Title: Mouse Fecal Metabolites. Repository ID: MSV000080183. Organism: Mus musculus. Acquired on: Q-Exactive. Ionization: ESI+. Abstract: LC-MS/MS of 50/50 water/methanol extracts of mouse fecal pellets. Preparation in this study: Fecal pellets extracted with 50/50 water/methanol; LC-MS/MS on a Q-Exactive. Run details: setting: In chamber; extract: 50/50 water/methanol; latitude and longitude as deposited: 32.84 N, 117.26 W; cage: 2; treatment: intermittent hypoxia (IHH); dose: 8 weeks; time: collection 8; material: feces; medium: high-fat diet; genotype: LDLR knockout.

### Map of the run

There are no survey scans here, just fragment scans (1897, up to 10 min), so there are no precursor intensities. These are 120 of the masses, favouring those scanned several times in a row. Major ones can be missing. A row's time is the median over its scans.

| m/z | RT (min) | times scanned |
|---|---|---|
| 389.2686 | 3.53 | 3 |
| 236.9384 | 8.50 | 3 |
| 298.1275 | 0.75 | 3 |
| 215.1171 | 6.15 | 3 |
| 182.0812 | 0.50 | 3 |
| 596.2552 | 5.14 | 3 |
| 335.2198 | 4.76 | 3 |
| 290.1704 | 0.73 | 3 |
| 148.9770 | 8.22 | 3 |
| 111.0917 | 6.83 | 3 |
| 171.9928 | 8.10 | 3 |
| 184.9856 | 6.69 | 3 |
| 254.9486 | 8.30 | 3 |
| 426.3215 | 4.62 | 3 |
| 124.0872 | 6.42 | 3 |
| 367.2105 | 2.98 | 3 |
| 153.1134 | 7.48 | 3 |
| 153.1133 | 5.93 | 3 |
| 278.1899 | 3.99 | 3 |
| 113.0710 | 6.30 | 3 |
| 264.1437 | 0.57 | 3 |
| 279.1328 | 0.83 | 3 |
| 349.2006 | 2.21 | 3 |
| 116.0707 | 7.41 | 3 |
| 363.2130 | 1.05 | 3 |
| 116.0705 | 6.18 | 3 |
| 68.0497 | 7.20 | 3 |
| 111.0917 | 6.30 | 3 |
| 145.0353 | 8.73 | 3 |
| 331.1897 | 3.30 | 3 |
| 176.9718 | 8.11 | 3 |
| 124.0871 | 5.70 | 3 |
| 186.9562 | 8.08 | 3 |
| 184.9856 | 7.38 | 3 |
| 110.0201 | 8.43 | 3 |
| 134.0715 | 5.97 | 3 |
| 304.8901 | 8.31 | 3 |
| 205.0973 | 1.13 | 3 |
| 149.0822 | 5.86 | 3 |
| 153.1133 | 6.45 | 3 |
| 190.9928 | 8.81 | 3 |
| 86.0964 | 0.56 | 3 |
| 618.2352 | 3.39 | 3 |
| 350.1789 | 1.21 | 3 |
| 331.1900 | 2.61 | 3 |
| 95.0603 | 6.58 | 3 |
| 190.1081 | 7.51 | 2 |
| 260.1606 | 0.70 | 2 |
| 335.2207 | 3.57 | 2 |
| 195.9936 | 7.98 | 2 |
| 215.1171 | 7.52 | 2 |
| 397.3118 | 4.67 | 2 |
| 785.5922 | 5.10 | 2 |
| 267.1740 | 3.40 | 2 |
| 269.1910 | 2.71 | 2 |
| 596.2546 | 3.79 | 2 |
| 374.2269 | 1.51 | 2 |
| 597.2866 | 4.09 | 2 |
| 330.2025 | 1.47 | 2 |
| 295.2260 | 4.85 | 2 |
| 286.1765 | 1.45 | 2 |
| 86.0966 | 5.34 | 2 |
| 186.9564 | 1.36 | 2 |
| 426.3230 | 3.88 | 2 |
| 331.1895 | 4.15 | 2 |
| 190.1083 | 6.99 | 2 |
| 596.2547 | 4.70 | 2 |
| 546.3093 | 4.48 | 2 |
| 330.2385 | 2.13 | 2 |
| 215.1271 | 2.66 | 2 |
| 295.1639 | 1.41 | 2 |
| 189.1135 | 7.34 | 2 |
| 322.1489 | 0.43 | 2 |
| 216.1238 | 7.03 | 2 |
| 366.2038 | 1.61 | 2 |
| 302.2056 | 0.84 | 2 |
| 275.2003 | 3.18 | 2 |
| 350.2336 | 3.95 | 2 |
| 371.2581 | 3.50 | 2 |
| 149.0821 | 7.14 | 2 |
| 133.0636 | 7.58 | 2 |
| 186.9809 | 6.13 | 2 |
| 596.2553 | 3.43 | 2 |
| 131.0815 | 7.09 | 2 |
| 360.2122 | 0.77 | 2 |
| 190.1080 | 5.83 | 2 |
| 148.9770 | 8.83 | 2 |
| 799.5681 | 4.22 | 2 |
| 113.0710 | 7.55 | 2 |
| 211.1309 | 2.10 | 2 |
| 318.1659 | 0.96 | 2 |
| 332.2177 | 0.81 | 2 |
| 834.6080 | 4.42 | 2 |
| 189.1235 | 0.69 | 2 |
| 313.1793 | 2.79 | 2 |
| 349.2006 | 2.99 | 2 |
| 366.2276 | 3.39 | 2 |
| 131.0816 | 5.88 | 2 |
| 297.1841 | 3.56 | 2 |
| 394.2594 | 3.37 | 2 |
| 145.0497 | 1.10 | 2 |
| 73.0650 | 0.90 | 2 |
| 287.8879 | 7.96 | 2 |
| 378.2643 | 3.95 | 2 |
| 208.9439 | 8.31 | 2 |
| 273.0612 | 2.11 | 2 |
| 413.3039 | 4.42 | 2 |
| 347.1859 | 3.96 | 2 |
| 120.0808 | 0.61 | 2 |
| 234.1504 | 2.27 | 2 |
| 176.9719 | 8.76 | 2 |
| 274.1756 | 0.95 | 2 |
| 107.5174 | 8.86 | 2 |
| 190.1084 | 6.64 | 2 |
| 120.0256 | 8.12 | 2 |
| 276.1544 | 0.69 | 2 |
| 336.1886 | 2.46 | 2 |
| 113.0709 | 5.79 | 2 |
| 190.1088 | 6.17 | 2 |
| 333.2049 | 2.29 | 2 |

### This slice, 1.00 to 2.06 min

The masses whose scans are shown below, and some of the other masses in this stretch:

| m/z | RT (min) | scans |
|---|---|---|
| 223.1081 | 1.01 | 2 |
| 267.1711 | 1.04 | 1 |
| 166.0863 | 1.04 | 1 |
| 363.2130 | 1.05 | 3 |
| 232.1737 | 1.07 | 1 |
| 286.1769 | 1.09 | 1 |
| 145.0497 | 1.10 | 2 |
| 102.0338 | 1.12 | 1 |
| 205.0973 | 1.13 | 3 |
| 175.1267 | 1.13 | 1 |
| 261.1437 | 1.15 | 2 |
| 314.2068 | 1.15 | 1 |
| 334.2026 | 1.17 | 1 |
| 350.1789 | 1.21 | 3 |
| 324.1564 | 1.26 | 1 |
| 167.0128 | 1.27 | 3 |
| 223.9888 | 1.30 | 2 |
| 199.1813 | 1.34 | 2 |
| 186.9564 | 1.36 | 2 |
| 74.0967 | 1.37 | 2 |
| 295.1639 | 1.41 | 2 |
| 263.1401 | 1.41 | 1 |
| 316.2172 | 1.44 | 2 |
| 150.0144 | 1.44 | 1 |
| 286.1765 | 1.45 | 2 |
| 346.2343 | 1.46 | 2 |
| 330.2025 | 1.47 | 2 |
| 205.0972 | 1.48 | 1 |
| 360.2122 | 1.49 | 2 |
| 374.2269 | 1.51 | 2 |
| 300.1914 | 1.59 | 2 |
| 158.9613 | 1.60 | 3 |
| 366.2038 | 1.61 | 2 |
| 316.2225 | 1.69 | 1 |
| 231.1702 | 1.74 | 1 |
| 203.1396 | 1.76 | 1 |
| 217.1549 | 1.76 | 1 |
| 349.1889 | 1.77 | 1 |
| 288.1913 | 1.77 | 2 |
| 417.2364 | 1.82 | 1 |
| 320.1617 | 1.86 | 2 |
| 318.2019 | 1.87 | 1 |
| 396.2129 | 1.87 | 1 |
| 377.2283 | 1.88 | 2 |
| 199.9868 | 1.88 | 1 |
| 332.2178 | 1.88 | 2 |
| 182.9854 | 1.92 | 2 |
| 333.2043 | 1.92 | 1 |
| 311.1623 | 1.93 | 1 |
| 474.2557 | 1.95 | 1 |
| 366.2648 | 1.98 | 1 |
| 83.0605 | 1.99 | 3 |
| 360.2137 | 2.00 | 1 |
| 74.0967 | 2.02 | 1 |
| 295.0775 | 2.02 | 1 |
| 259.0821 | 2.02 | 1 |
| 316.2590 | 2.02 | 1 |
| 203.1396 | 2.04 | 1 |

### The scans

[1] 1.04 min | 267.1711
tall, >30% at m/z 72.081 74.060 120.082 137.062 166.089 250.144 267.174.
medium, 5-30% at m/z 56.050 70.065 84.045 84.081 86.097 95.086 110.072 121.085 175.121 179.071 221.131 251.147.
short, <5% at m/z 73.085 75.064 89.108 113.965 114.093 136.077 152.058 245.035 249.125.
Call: Mass differences fit NH3 to 250.144. Ranked ion formulas (unconfirmed): C14H23N2O3+, score 0.68. The first would be C14H22N2O3 as [M+H]+. Under C14H23N2O3+: assigned product ions: 250.144 C14H20NO3+, 179.071 C10H11O3+, 95.086 C7H11+, 86.097 C5H12N+, 84.081 C5H10N+, 84.045 C4H6NO+, 74.060 C3H8NO+, 72.081 C4H10N+, 70.065 C4H8N+, 56.050 C3H6N+.

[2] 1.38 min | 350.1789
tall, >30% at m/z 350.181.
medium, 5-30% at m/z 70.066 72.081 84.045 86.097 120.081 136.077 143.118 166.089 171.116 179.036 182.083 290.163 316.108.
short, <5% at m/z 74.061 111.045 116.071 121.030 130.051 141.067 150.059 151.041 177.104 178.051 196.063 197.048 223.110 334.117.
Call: Ion formula probably C15H28NO8+. This scan alone may not settle the call.

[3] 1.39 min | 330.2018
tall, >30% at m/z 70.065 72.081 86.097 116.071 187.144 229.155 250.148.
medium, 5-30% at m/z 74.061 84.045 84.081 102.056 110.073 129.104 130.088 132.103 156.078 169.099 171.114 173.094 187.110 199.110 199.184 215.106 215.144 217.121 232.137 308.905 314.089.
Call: Ion C15H28N3O5+, likely [M+H]+ of C15H27N3O5; structure open. (p = 0.82).
Fragment ions: 70.065 = C4H8N+; 72.081 = C4H10N+; 74.061 = C3H8NO+; 84.045 = C4H6NO+; 84.081 = C5H10N+; 86.097 = C5H12N+; 102.056 = C4H8NO2+; 116.071 = C5H10NO2+; 132.103 = C6H14NO2+; 173.094 = C10H11N3+•; 187.144 = C9H19N2O2+; 199.110 = C12H13N3+•; 217.121 = C14H17O2+; 229.155 = C11H21N2O3+

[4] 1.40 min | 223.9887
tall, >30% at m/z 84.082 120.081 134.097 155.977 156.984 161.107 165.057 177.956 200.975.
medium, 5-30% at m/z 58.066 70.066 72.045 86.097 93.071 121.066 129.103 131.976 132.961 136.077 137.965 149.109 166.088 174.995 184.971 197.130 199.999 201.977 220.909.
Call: Reads as inorganic or metal-containing ion. (p = 0.80)

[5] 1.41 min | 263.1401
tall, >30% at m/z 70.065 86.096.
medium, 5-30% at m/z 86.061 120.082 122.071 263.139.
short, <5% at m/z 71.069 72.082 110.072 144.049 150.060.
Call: [M+H]+ of C14H18N2O3; a weak lead is Prolylyphenylalanine, O=C(O)C(Cc1ccccc1)NC(=O)C1CCCN1 or something close to it. (p = 0.68). Class: Carboxylic acids and derivatives.
Fragment ions: 70.065 = C4H8N+; 86.061 = C4H8NO+; 86.096 = C5H12N+; 263.139 = precursor

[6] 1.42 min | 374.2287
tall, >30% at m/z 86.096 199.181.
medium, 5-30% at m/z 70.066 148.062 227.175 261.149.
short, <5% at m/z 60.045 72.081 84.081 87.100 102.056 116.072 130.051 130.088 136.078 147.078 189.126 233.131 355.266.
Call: [M+H]+ of C17H31N3O6; a weak lead is Ile-Ile-Glu, CCC(C)C(N)C(=O)NC(C(=O)NC(CCC(=O)O)C(=O)O)C(C)CC or something close to it. (p = 0.51).
Fragment ions: 70.066 = C4H8N+; 86.096 = C5H12N+; 148.062 = C8H8N2O+•; 199.181 = C11H23N2O+; 227.175 = C12H23N2O2+; 261.149 = C16H21O3+
Chance of each structure for C17H31N3O6 [M+H]+: Ile-Ile-Glu, CCC(C)C(N)C(=O)NC(C(=O)NC(CCC(=O)O)C(=O)O)C(C)CC (16%); Leu-Leu-Glu, CC(C)CC(N)C(=O)NC(CC(C)C)C(=O)NC(CCC(=O)O)C(=O)O (10%); Ile-Leu-Glu, CCC(C)C(N)C(=O)NC(CC(C)C)C(=O)NC(CCC(=O)O)C(=O)O (7%); Leu-Ile-Glu, CCC(C)C(NC(=O)C(N)CC(C)C)C(=O)NC(CCC(=O)O)C(=O)O (5%); none of these (62%)

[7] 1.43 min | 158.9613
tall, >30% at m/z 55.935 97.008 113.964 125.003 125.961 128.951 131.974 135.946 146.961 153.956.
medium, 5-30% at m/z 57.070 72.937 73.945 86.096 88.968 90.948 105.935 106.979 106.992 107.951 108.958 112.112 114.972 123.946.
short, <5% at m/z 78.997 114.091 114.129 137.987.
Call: Reads as salt cluster ion. (p = 0.80)

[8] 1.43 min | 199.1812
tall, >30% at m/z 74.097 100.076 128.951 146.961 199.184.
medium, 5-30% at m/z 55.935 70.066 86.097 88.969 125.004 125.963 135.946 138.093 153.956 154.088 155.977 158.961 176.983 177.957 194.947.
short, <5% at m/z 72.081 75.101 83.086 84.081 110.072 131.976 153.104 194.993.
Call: Ion C11H23N2O+, likely [M+H]+ of C11H22N2O; structure open. Much of the strong signal is not assigned to this ion.

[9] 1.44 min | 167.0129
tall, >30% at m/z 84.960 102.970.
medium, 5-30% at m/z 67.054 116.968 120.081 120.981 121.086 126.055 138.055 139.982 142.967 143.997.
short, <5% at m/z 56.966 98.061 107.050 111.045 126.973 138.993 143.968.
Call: Reads as inorganic or metal-containing ion. (p = 0.80)

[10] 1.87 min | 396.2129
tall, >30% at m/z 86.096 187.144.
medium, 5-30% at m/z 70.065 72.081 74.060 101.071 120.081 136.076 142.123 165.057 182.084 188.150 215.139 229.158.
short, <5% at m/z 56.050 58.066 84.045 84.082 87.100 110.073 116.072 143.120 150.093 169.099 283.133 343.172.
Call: Ion C19H30N3O6+, likely [M+H]+ of C19H29N3O6; structure open. (p = 0.99). Class: Polypeptides.
Fragment ions: 70.065 = C4H8N+; 72.081 = C4H10N+; 74.060 = C3H8NO+; 84.082 = C5H10N+; 86.096 = C5H12N+; 101.071 = C4H9N2O+; 120.081 = C8H10N+; 136.076 = C8H10NO+; 142.123 = C8H16NO+; 182.084 = C12H10N2+•; 187.144 = C9H19N2O2+; 215.139 = C10H19N2O3+; 229.158 = C16H21O+; 283.133 = C18H19O3+
Chance of each structure for C19H29N3O6 [M+H]+: Thr-Leu-Tyr, CC(C)CC(NC(=O)C(N)C(C)O)C(=O)NC(Cc1ccc(O)cc1)C(=O)O (27%); Thr-Ile-Tyr, CCC(C)C(NC(=O)C(N)C(C)O)C(=O)NC(Cc1ccc(O)cc1)C(=O)O (11%); none of these (62%)

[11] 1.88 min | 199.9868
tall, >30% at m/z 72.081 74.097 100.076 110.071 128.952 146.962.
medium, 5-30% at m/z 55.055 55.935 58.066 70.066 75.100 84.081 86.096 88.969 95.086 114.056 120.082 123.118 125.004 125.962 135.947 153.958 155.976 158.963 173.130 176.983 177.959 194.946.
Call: Reads as iron adduct ion (FeC5H8N2O3+). This scan alone may not settle the call. (p = 0.70)

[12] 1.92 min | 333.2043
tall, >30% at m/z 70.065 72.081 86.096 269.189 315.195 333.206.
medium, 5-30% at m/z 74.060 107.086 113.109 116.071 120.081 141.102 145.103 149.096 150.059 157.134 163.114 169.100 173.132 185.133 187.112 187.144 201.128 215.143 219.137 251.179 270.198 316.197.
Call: Mass differences fit H2O to 315.195, CH2O2 + H2O to 269.189. Fragments with one fitting formula: 120.081 C8H10N+, 116.071 C5H10NO2+, 107.086 C8H11+, 86.096 C5H12N+, 74.060 C3H8NO+, 72.081 C4H10N+, 70.065 C4H8N+.

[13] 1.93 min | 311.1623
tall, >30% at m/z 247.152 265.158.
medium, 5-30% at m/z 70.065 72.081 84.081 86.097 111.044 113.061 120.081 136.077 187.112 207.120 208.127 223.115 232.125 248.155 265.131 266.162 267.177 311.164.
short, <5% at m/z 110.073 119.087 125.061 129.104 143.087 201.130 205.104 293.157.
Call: Mass differences fit CH2O2 to 265.158. Fragments with one fitting formula: 120.081 C8H10N+, 86.097 C5H12N+, 84.081 C5H10N+, 72.081 C4H10N+, 70.065 C4H8N+.

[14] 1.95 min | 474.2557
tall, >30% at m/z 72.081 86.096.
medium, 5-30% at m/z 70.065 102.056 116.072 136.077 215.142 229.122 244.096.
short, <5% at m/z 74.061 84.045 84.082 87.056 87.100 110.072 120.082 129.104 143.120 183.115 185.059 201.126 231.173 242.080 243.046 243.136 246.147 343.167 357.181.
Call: Ion C20H36N5O8+, likely [M+H]+ of C20H35N5O8; structure open. This scan alone may not settle the call. (p = 0.90).
Fragment ions: 70.065 = C4H8N+; 72.081 = C4H10N+; 84.045 = C4H6NO+; 84.082 = C5H10N+; 86.096 = C5H12N+; 87.056 = C3H7N2O+; 102.056 = C4H8NO2+; 120.082 = C8H10N+; 215.142 = C15H19O+; 229.122 = C15H17O2+; 244.096 = C14H14NO3+

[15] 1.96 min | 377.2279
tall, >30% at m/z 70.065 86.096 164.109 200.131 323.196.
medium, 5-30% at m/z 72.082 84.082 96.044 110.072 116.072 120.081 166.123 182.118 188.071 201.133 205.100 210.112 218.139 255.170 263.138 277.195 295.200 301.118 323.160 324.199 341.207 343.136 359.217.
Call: Ion C17H33N2O7+, likely [M+H]+ of C17H32N2O7; structure open. (p = 0.89).
Fragment ions: 70.065 = C4H8N+; 72.082 = C4H10N+; 84.082 = C5H10N+; 86.096 = C5H12N+; 96.044 = C5H6NO+; 120.081 = C8H10N+; 166.123 = C10H16NO+; 182.118 = C10H16NO2+; 188.071 = C11H10NO2+; 200.131 = C13H16N2+•; 205.100 = C16H13+; 218.139 = C10H20NO4+; 255.170 = C13H23N2O3+; 263.138 = C14H19N2O3+; 295.200 = C16H27N2O3+; 323.196 = C17H27N2O4+; 341.207 = C17H29N2O5+; 359.217 = C17H31N2O6+

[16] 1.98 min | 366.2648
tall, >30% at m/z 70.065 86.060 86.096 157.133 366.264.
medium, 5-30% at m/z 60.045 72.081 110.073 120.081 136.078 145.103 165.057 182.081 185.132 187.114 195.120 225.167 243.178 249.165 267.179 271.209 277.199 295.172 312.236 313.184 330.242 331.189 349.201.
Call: Mass differences fit 2 H2O to 330.242. Fragments with one fitting formula: 120.081 C8H10N+, 86.096 C5H12N+, 86.060 C4H8NO+, 72.081 C4H10N+, 70.065 C4H8N+, 60.045 C2H6NO+.

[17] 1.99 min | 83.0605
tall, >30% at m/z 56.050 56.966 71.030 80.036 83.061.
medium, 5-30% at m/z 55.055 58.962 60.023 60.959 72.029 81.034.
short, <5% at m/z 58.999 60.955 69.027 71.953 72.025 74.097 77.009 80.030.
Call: Ion formula C4H7N2+; adduct and structure open. This scan alone may not settle the call. Much of the strong signal is not assigned to this ion.

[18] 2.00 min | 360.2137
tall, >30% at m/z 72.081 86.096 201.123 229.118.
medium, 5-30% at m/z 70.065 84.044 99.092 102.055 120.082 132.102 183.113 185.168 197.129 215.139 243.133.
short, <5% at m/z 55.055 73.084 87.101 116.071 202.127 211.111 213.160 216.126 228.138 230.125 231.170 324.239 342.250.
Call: Ion C16H30N3O6+, likely [M+H]+ of C16H29N3O6; structure open. (p = 1.00).
Fragment ions: 70.065 = C4H8N+; 72.081 = C4H10N+; 84.044 = C4H6NO+; 86.096 = C5H12N+; 99.092 = C5H11N2+; 102.055 = C4H8NO2+; 116.071 = C5H10NO2+; 132.102 = C6H14NO2+; 183.113 = C9H15N2O2+; 197.129 = C10H17N2O2+; 201.123 = C9H17N2O3+; 215.139 = C10H19N2O3+; 229.118 = C10H17N2O4+; 243.133 = C11H19N2O4+
Chance of each structure for C16H29N3O6 [M+H]+: Val-Glu-Ile, CCC(C)C(NC(=O)C(CCC(=O)O)NC(=O)C(N)C(C)C)C(=O)O (7%); Glu-Val-Ile, CCC(C)C(NC(=O)C(NC(=O)C(N)CCC(=O)O)C(C)C)C(=O)O (3%); none of these (90%)

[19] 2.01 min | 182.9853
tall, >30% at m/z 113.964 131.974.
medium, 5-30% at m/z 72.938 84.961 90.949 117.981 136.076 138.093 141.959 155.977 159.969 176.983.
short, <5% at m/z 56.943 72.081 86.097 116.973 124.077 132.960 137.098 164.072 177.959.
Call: Reads as inorganic or metal-containing ion. (p = 0.80)

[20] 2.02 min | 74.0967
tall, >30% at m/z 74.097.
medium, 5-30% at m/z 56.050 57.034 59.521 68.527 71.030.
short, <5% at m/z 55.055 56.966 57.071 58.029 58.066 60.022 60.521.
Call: Ion formula probably C4H12N+. Possibly formed in the source.

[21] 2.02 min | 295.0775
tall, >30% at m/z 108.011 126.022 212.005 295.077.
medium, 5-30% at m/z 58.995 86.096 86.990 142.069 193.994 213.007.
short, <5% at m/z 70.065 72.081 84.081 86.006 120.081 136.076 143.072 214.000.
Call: Ion C10H19N2O4S2+, likely [M+H]+ of C10H18N2O4S2; structure open. (p = 0.81).
Fragment ions: 58.995 = C2H3S+; 70.065 = C4H8N+; 72.081 = C4H10N+; 84.081 = C5H10N+; 86.096 = C5H12N+; 86.990 = C3H3OS+; 108.011 = C2H6NO2S+; 126.022 = C2H8NO3S+; 142.069 = C7H12NS+; 193.994 = C5H8NO3S2+; 212.005 = C5H10NO4S2+; 214.000 = C8H8NO2S2+; 295.077 = precursor
Chance of each structure for C10H18N2O4S2 [M+H]+: CCC(C)C1=NC(C(=O)NCCS(=O)(=O)O)CS1 (48%); none of these (52%)

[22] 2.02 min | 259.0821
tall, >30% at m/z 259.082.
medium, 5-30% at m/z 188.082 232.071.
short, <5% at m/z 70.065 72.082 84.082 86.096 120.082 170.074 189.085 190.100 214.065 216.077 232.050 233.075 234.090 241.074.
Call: Ion C12H11N4O3+, likely [M+H]+ of C12H10N4O3; structure open. (p = 0.85). Class: Pteridines and derivatives.
Fragment ions: 188.082 = C10H10N3O+; 216.077 = C11H10N3O2+; 232.071 = C11H10N3O3+; 259.082 = precursor
Chance of each structure for C12H10N4O3 [M+H]+: 11-hydroxylumichrome, Cc1cc2nc3[nH]c(=O)[nH]c(=O)c3nc2cc1CO (17%); 8-methoxy-7-methyl-1H-benzo[g]pteridine-2,4-dione, COc1cc2nc3[nH]c(=O)[nH]c(=O)c3nc2cc1C (4%); 8-(hydroxymethyl)-7-methyl-1H-benzo[g]pteridine-2,4-dione, Cc1cc2nc3c(=O)[nH]c(=O)nc-3[nH]c2cc1CO (in silico) (3%); none of these (76%)

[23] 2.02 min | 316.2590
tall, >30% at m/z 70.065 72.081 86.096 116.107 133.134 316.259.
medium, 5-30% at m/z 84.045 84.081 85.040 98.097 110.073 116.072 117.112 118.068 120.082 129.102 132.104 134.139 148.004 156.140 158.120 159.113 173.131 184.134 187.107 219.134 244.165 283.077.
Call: Fragments with one fitting formula: 133.134 C6H17N2O+, 98.097 C6H12N+, 86.096 C5H12N+, 85.040 C3H5N2O+, 84.081 C5H10N+, 84.045 C4H6NO+, 72.081 C4H10N+, 70.065 C4H8N+. Ranked ion formulas (unconfirmed): C16H34N3O3+, score 0.19.

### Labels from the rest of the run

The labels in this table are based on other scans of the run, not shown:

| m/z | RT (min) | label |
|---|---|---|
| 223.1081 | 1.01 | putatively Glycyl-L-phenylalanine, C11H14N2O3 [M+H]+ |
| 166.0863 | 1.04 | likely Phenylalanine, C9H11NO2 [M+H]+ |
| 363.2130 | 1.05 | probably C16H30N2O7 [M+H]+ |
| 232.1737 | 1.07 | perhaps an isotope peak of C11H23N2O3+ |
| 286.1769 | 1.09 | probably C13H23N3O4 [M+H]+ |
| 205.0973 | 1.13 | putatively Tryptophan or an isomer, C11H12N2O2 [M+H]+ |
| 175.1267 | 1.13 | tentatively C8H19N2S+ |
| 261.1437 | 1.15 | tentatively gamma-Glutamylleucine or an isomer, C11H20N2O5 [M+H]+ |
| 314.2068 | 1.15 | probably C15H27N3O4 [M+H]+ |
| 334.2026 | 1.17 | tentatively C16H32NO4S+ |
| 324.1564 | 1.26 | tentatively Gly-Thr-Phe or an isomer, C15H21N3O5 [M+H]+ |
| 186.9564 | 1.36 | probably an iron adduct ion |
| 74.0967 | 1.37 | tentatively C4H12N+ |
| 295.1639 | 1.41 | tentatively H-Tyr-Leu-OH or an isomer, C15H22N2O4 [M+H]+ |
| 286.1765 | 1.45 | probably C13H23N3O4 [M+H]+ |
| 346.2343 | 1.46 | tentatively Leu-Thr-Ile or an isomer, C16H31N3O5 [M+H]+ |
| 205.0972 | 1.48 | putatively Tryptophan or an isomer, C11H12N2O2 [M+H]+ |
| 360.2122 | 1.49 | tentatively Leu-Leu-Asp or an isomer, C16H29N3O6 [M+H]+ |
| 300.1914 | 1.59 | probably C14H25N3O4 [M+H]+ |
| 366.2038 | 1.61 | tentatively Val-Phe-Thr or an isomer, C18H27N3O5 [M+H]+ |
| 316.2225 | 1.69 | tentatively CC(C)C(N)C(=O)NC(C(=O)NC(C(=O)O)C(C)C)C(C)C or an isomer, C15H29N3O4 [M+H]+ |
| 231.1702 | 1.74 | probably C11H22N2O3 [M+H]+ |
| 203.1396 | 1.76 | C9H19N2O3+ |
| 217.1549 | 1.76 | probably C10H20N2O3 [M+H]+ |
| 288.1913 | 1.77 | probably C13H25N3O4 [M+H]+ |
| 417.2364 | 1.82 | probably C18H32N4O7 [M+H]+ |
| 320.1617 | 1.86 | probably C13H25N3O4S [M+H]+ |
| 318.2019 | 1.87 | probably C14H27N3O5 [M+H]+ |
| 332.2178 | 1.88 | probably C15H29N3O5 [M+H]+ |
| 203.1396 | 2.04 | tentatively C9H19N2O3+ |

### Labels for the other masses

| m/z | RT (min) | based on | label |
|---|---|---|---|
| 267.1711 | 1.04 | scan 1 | unknown |
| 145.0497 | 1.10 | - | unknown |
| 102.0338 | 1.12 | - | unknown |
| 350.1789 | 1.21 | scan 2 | tentatively C15H28NO8+ |
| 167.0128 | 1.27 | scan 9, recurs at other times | probably an inorganic or metal-containing ion (perhaps background, or a peak's tail) |
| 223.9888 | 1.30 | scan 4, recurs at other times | probably an inorganic or metal-containing ion (perhaps background, or a peak's tail) |
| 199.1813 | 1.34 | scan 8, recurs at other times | probably C11H22N2O [M+H]+ (the spectrum may be mixed) (perhaps background, or a peak's tail) |
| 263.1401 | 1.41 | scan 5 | tentatively Prolylyphenylalanine or an isomer, C14H18N2O3 [M+H]+ |
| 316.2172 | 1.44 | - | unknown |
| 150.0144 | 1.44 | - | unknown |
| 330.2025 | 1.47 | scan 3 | probably C15H27N3O5 [M+H]+ |
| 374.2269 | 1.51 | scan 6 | tentatively Ile-Ile-Glu or an isomer, C17H31N3O6 [M+H]+ |
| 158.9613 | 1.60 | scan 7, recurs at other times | probably a salt cluster ion (perhaps background, or a peak's tail) |
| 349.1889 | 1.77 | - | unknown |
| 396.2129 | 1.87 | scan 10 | probably C19H29N3O6 [M+H]+ |
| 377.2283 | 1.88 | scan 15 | probably C17H32N2O7 [M+H]+ |
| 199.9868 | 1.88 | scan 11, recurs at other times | probably an iron adduct ion (perhaps background, or a peak's tail) |
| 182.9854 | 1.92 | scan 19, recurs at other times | probably an inorganic or metal-containing ion (perhaps background, or a peak's tail) |
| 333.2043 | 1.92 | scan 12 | unknown |
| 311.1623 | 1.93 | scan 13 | unknown |
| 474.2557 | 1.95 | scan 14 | probably C20H35N5O8 [M+H]+ |
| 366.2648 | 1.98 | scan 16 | unknown |
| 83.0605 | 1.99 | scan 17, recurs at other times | probably C4H7N2+ (the spectrum may be mixed) (perhaps background, or a peak's tail) |
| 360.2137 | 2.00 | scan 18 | probably C16H29N3O6 [M+H]+ |
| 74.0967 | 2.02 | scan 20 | tentatively C4H12N+ |
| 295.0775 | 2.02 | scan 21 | probably C10H18N2O4S2 [M+H]+ |
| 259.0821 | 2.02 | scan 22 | probably C12H10N4O3 [M+H]+ |
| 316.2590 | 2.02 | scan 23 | unknown |